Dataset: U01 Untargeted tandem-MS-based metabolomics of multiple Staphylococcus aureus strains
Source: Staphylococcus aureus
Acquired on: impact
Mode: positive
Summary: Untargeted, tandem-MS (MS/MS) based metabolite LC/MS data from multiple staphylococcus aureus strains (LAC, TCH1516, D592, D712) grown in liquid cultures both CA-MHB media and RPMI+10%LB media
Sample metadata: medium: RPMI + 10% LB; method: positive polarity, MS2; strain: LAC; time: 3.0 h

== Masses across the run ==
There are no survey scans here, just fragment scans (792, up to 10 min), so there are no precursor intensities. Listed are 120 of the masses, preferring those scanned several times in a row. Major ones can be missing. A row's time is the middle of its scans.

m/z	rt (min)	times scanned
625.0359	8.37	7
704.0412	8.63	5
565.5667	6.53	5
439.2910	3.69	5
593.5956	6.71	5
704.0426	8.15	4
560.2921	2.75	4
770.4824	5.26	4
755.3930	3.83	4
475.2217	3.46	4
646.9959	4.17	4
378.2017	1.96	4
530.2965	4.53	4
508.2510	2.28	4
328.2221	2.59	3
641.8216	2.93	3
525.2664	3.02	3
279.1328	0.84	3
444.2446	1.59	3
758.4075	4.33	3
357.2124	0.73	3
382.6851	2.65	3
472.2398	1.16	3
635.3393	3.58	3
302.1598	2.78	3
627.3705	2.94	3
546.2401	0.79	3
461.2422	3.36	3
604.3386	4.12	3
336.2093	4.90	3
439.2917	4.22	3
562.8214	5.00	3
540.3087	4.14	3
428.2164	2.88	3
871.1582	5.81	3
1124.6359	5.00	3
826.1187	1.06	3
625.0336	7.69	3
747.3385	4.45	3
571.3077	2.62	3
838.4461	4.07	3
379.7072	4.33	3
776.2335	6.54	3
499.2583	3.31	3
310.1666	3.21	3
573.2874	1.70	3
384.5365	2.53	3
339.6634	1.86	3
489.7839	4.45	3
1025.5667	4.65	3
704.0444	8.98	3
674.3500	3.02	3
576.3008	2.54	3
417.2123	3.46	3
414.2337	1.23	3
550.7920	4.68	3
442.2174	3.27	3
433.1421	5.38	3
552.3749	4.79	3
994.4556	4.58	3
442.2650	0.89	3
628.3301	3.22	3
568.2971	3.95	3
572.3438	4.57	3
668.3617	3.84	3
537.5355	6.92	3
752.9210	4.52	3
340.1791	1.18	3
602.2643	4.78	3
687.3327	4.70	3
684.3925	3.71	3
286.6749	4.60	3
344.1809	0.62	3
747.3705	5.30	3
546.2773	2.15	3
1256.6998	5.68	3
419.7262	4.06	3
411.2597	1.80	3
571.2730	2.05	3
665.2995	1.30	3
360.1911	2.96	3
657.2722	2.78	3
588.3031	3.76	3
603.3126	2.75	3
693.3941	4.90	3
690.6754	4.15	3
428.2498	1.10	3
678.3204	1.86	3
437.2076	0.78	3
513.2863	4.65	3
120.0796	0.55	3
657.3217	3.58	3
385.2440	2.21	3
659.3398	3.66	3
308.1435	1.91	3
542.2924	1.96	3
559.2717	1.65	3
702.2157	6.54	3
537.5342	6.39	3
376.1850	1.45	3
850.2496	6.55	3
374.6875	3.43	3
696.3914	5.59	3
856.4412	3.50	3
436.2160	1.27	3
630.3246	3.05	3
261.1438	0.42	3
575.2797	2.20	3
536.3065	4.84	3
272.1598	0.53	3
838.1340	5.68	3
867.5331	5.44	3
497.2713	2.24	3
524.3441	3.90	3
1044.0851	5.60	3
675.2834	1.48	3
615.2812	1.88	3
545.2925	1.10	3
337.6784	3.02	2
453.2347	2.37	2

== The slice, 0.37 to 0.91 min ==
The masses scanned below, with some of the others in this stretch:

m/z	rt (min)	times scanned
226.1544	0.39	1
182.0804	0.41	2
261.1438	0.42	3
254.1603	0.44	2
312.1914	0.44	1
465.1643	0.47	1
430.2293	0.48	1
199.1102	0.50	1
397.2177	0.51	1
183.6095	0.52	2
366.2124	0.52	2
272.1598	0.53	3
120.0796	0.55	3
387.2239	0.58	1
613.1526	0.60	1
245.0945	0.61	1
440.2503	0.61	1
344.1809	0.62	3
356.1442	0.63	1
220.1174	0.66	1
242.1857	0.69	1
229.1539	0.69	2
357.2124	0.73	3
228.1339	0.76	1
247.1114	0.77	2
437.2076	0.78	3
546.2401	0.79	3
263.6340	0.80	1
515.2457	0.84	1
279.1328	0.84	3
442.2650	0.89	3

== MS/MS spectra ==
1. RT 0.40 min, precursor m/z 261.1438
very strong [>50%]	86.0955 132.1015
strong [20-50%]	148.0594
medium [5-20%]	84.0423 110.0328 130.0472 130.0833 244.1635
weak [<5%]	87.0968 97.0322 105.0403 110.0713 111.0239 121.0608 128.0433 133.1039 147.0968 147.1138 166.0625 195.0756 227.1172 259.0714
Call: Ion C11H21N2O5+, likely [M+H]+ of C11H20N2O5; structure open. Confidence 0.82. Class: Carboxylic acids and derivatives. A better scan would help confirm this.
Chance of each structure for C11H20N2O5 [M+H]+:
  2-[[(4S)-4-amino-4-carboxybutanoyl]amino]hexanoic acid, CCCCC(NC(=O)CCC(N)C(=O)O)C(=O)O: 0.05
  gamma-Glutamylleucine, CC(C)CC(NC(=O)CCC(N)C(=O)O)C(=O)O: 0.03
  gamma-Glu-Ile, CCC(C)C(NC(=O)CCC(N)C(=O)O)C(=O)O: 0.03
  Glu-Leu, CC(C)CC(NC(=O)C(N)CCC(=O)O)C(=O)O: 0.03
  something else: 0.86
Peaks:
  148.0594: C5H10NO4+ (loss of C6H11NO)
  132.1015: C6H14NO2+ (loss of C5H7NO3)
  86.0955: C5H12N+ (loss of C6H9NO5)

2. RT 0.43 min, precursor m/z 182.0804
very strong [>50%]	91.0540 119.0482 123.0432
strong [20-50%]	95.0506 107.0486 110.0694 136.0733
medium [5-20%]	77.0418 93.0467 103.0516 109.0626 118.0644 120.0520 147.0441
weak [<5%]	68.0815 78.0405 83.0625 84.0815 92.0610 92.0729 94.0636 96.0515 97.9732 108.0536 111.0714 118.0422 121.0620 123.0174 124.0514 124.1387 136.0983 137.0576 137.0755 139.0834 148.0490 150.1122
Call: Likely Tyrosine, NC(Cc1ccc(O)cc1)C(=O)O (C9H11NO3, [M+H]+). Confidence 0.85. Class: Carboxylic acids and derivatives. A better scan would help confirm this.
Chance of each structure for C9H11NO3 [M+H]+:
  Tyrosine, NC(Cc1ccc(O)cc1)C(=O)O: 0.85
  something else: 0.15
Peaks:
  147.0441: C9H7O2+ (loss of H2O + NH3)
  123.0432: C7H7O2+ (loss of C2H5NO)
  119.0482: C8H7O+ (loss of CH5NO2)
  118.0644: C8H8N+ (loss of CH2O2 + H2O)
  107.0486: C7H7O+ hydroxybenzyl
  91.0540: C7H7+ benzyl/tropylium

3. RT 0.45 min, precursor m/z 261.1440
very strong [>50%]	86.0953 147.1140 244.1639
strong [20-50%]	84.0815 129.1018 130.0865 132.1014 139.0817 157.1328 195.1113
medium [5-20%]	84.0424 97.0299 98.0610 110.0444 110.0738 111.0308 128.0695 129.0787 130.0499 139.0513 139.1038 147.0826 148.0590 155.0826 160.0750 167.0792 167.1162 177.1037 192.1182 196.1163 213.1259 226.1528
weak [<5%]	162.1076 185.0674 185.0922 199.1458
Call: Ion formula C11H21N2O5+; adduct and structure open. A better scan would help confirm this.

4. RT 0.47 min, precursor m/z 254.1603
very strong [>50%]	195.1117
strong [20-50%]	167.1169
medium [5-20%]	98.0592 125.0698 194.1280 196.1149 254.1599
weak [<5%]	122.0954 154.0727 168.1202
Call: Tentatively Verpacamide A, NC(N)=NCCCC1NC(=O)C2CCCN2C1=O or a related isomer (C11H19N5O2, [M+H]+). Confidence 0.68.
Peaks:
  254.1599: precursor
  195.1117: C10H15N2O2+ (loss of CH5N3)
  194.1280: C10H16N3O+ (loss of CH4N2O)
  167.1169: C9H15N2O+ (loss of C2H5N3O)
  125.0698: C6H9N2O+ (loss of C5H11N3O)
  98.0592: C5H8NO+ (loss of C6H12N4O)

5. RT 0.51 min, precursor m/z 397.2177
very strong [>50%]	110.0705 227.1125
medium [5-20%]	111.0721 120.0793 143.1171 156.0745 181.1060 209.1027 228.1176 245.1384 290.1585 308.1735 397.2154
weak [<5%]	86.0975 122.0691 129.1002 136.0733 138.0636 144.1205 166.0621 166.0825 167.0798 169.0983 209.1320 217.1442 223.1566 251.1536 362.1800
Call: Ion C17H29N6O5+, likely [M+H]+ of C17H28N6O5; structure open. Confidence 0.97.
Chance of each structure for C17H28N6O5 [M+H]+:
  CC(C)CC(NC(=O)CN)C(=O)NC(Cc1cnc[nH]1)C(=O)NC(C)C(=O)O (in silico): 0.12
  CCC(C)C(NC(=O)CN)C(=O)NC(Cc1cnc[nH]1)C(=O)NC(C)C(=O)O (in silico): 0.10
  something else: 0.78
Peaks:
  397.2154: precursor
  362.1800: C17H24N5O4+ (loss of H2O + NH3)
  308.1735: C17H20N6+•
  290.1585: C14H20N5O2+ (loss of C3H9NO3)
  245.1384: C13H17N4O+ (loss of C4H12N2O4)
  227.1125: C9H15N4O3+ (loss of C8H14N2O2)
  217.1442: C12H17N4+ (loss of C5H12N2O5)
  209.1027: C9H13N4O2+ (loss of C8H16N2O3)
  181.1060: C7H17O5+
  143.1171: C7H15N2O+
  120.0793: C8H10N+
  110.0705: C5H8N3+

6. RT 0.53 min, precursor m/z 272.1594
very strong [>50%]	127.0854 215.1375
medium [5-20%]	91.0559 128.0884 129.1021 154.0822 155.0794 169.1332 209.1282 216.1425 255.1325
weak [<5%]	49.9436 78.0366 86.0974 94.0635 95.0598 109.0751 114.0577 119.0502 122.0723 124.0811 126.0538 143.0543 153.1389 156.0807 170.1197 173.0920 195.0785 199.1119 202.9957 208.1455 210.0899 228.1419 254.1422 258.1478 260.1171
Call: Tentatively Gly-Pro-Val, CC(C)C(NC(=O)C1CCCN1C(=O)CN)C(=O)O or a related isomer (C12H21N3O4, [M+H]+). Confidence 0.63.
Peaks:
  255.1325: C12H19N2O4+ (loss of NH3)
  215.1375: C10H19N2O3+ (loss of C2H3NO)
  209.1282: C11H17N2O2+ (loss of CH5NO2)
  169.1332: C9H17N2O+ (loss of C3H5NO3)
  154.0822: C3H12N3O4+ (loss of C9H10)
  129.1021: C6H13N2O+ (loss of C6H9NO3)
  127.0854: C6H11N2O+ (loss of C6H11NO3)
  109.0751: C6H9N2+ (loss of C6H13NO4)

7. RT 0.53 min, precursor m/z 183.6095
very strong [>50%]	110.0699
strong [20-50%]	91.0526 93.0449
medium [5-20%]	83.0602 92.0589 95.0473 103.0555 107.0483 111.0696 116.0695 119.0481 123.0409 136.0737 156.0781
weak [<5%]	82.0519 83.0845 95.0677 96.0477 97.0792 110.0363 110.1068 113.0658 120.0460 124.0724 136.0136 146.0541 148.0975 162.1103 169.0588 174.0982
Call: No confident formula. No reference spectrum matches.

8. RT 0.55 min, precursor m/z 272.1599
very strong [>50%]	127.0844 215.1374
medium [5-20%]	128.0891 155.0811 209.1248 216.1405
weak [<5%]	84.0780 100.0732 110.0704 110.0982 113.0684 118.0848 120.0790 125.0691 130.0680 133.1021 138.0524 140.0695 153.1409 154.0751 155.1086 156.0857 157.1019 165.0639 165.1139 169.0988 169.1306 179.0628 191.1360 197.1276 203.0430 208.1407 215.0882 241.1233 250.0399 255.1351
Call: Tentatively Gly-Pro-Val, CC(C)C(NC(=O)C1CCCN1C(=O)CN)C(=O)O or a related isomer (C12H21N3O4, [M+H]+). A better scan would help confirm this. Confidence 0.58.
Peaks:
  215.1374: C10H19N2O3+ (loss of C2H3NO)
  155.0811: C7H11N2O2+ (loss of C5H11NO2)
  140.0695: C7H10NO2+ (loss of C5H12N2O2)
  110.0704: C5H8N3+ (loss of C7H14O4)

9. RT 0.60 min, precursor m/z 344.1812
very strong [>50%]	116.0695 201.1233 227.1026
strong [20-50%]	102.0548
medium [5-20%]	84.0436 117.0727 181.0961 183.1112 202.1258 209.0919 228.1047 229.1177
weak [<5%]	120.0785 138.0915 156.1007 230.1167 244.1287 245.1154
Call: Tentatively Glu-Val-Pro, CC(C)C(NC(=O)C(N)CCC(=O)O)C(=O)N1CCCC1C(=O)O or a related isomer (C15H25N3O6, [M+H]+). Confidence 0.56.
Peaks:
  229.1177: C10H17N2O4+ (loss of C5H9NO2)
  227.1026: C13H13N3O+•
  209.0919: C10H13N2O3+ (loss of C5H13NO3)
  201.1233: C9H17N2O3+ (loss of C6H9NO3)
  183.1112: C9H15N2O2+ (loss of C6H11NO4)
  181.0961: C9H13N2O2+ (loss of C6H13NO4)
  156.1007: C8H14NO2+ (loss of C7H12N2O4)
  116.0695: C5H10NO2+
  102.0548: C4H8NO2+
  84.0436: C4H6NO+

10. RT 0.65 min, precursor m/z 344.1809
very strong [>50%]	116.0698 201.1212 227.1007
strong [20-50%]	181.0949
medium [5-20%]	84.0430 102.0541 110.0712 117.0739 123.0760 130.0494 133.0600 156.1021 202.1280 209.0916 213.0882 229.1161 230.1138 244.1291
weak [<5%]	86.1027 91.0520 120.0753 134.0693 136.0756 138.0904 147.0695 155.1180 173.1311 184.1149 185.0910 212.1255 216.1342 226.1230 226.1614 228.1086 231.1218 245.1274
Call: Tentatively Glu-Val-Pro, CC(C)C(NC(=O)C(N)CCC(=O)O)C(=O)N1CCCC1C(=O)O or a related isomer (C15H25N3O6, [M+H]+). Confidence 0.53. Class: Carboxylic acids and derivatives.
Peaks:
  229.1161: C10H17N2O4+ (loss of C5H9NO2)
  227.1007: C10H15N2O4+ (loss of C5H11NO2)
  213.0882: C12H11N3O+•
  209.0916: C10H13N2O3+ (loss of C5H13NO3)
  201.1212: C9H17N2O3+ (loss of C6H9NO3)
  185.0910: C8H13N2O3+ (loss of C7H13NO3)
  133.0600: C4H9N2O3+
  130.0494: C5H8NO3+
  123.0760: C3H11N2O3+
  116.0698: C5H10NO2+
  110.0712: C5H8N3+
  102.0541: C4H8NO2+
  84.0430: C4H6NO+

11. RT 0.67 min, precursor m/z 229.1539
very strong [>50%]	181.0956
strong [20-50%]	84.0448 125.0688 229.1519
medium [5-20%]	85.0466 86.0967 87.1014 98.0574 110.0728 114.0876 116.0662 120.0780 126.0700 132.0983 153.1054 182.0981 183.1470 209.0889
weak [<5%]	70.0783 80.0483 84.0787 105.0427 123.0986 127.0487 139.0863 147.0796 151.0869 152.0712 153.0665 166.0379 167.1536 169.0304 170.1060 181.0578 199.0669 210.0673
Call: Ion C11H21N2O3+, likely [M+H]+ of C11H20N2O3; structure open. A better scan would help confirm this. Confidence 0.78.
Peaks:
  229.1519: precursor
  183.1470: C10H19N2O+ (loss of CH2O2)
  181.0956: C9H13N2O2+
  147.0796: C10H11O+
  127.0487: C5H7N2O2+ (loss of C6H14O)
  86.0967: C5H12N+ (loss of C6H9NO3)
  84.0448: C4H6NO+ (loss of C7H15NO2)

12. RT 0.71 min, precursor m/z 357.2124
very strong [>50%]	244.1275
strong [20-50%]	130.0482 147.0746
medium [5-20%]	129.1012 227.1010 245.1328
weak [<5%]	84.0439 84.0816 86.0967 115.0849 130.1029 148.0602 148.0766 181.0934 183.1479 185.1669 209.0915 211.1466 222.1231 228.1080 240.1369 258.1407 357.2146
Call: Tentatively Ile-Pro-Gln, CCC(C)C(N)C(=O)N1CCCC1C(=O)NC(CCC(N)=O)C(=O)O or a related isomer (C16H28N4O5, [M+H]+). Confidence 0.52.
Chance of each structure for C16H28N4O5 [M+H]+:
  Ile-Pro-Gln, CCC(C)C(N)C(=O)N1CCCC1C(=O)NC(CCC(N)=O)C(=O)O: 0.38
  Leu-Pro-Gln, CC(C)CC(N)C(=O)N1CCCC1C(=O)NC(CCC(N)=O)C(=O)O: 0.20
  something else: 0.42
Peaks:
  357.2146: precursor
  244.1275: C10H18N3O4+ (loss of C6H11NO)
  227.1010: C10H15N2O4+ (loss of C6H14N2O)
  183.1479: C10H19N2O+ (loss of C6H10N2O4)
  147.0746: C5H11N2O3+
  130.0482: C5H8NO3+
  129.1012: C6H13N2O+

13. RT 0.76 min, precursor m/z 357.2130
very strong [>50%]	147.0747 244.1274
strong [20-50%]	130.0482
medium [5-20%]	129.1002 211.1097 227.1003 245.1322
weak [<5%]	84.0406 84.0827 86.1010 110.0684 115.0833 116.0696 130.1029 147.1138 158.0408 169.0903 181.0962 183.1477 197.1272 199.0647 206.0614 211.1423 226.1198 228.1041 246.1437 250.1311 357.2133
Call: Tentatively Ile-Pro-Gln, CCC(C)C(N)C(=O)N1CCCC1C(=O)NC(CCC(N)=O)C(=O)O or a related isomer (C16H28N4O5, [M+H]+). Confidence 0.52.
Chance of each structure for C16H28N4O5 [M+H]+:
  Ile-Pro-Gln, CCC(C)C(N)C(=O)N1CCCC1C(=O)NC(CCC(N)=O)C(=O)O: 0.38
  Leu-Pro-Gln, CC(C)CC(N)C(=O)N1CCCC1C(=O)NC(CCC(N)=O)C(=O)O: 0.20
  something else: 0.42
Peaks:
  357.2133: precursor
  244.1274: C10H18N3O4+ (loss of C6H11NO)
  227.1003: C10H15N2O4+ (loss of C6H14N2O)
  211.1423: C11H19N2O2+ (loss of C5H10N2O3)
  183.1477: C10H19N2O+ (loss of C6H10N2O4)
  181.0962: C9H13N2O2+ (loss of C7H16N2O3)
  147.0747: C5H11N2O3+
  130.0482: C5H8NO3+

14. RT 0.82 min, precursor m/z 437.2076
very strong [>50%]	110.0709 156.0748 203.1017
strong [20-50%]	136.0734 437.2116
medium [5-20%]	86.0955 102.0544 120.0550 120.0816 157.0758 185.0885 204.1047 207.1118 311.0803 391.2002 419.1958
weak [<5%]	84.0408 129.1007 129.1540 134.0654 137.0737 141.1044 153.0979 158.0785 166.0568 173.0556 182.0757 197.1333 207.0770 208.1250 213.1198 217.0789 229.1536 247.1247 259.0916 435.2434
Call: Small ions: 102.0544 C4H8NO2+, 86.0955 C5H12N+. No confident formula. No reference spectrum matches.

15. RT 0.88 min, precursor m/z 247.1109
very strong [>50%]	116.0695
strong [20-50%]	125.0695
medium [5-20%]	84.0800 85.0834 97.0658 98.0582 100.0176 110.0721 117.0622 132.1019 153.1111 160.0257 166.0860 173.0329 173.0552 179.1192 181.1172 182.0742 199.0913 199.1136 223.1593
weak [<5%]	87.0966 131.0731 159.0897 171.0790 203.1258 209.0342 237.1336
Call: Small ions: 132.1019 C6H14NO2+, 116.0695 C5H10NO2+, 84.0800 C5H10N+. Candidate ion formulas, none certain: C10H19N2O3S+ 0.08. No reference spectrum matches.

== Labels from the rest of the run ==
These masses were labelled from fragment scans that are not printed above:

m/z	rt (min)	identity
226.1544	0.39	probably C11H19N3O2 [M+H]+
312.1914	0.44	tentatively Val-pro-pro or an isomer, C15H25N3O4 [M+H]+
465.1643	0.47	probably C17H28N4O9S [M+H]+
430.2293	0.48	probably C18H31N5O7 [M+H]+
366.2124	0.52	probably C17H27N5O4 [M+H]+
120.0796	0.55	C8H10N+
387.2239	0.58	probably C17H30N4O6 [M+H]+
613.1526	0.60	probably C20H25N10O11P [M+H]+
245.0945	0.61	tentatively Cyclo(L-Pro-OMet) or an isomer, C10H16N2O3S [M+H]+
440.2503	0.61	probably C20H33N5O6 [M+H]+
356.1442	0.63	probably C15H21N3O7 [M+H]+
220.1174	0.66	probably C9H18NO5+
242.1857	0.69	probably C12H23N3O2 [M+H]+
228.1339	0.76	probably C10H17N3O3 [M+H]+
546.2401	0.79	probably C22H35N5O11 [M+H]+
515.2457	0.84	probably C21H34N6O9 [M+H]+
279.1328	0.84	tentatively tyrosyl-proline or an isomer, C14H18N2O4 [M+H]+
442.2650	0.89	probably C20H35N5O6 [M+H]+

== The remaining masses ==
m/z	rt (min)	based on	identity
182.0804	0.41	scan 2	likely Tyrosine, C9H11NO3 [M+H]+
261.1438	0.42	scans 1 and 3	probably C11H20N2O5 [M+H]+
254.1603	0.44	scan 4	tentatively Verpacamide A or an isomer, C11H19N5O2 [M+H]+
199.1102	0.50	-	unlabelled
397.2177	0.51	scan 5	probably C17H28N6O5 [M+H]+
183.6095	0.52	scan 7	unlabelled
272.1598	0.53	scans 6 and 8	tentatively Gly-Pro-Val or an isomer, C12H21N3O4 [M+H]+
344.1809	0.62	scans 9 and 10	tentatively Glu-Val-Pro or an isomer, C15H25N3O6 [M+H]+
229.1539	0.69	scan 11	probably C11H20N2O3 [M+H]+
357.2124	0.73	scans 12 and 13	tentatively Ile-Pro-Gln or an isomer, C16H28N4O5 [M+H]+
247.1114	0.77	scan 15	unlabelled
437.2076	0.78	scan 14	unlabelled
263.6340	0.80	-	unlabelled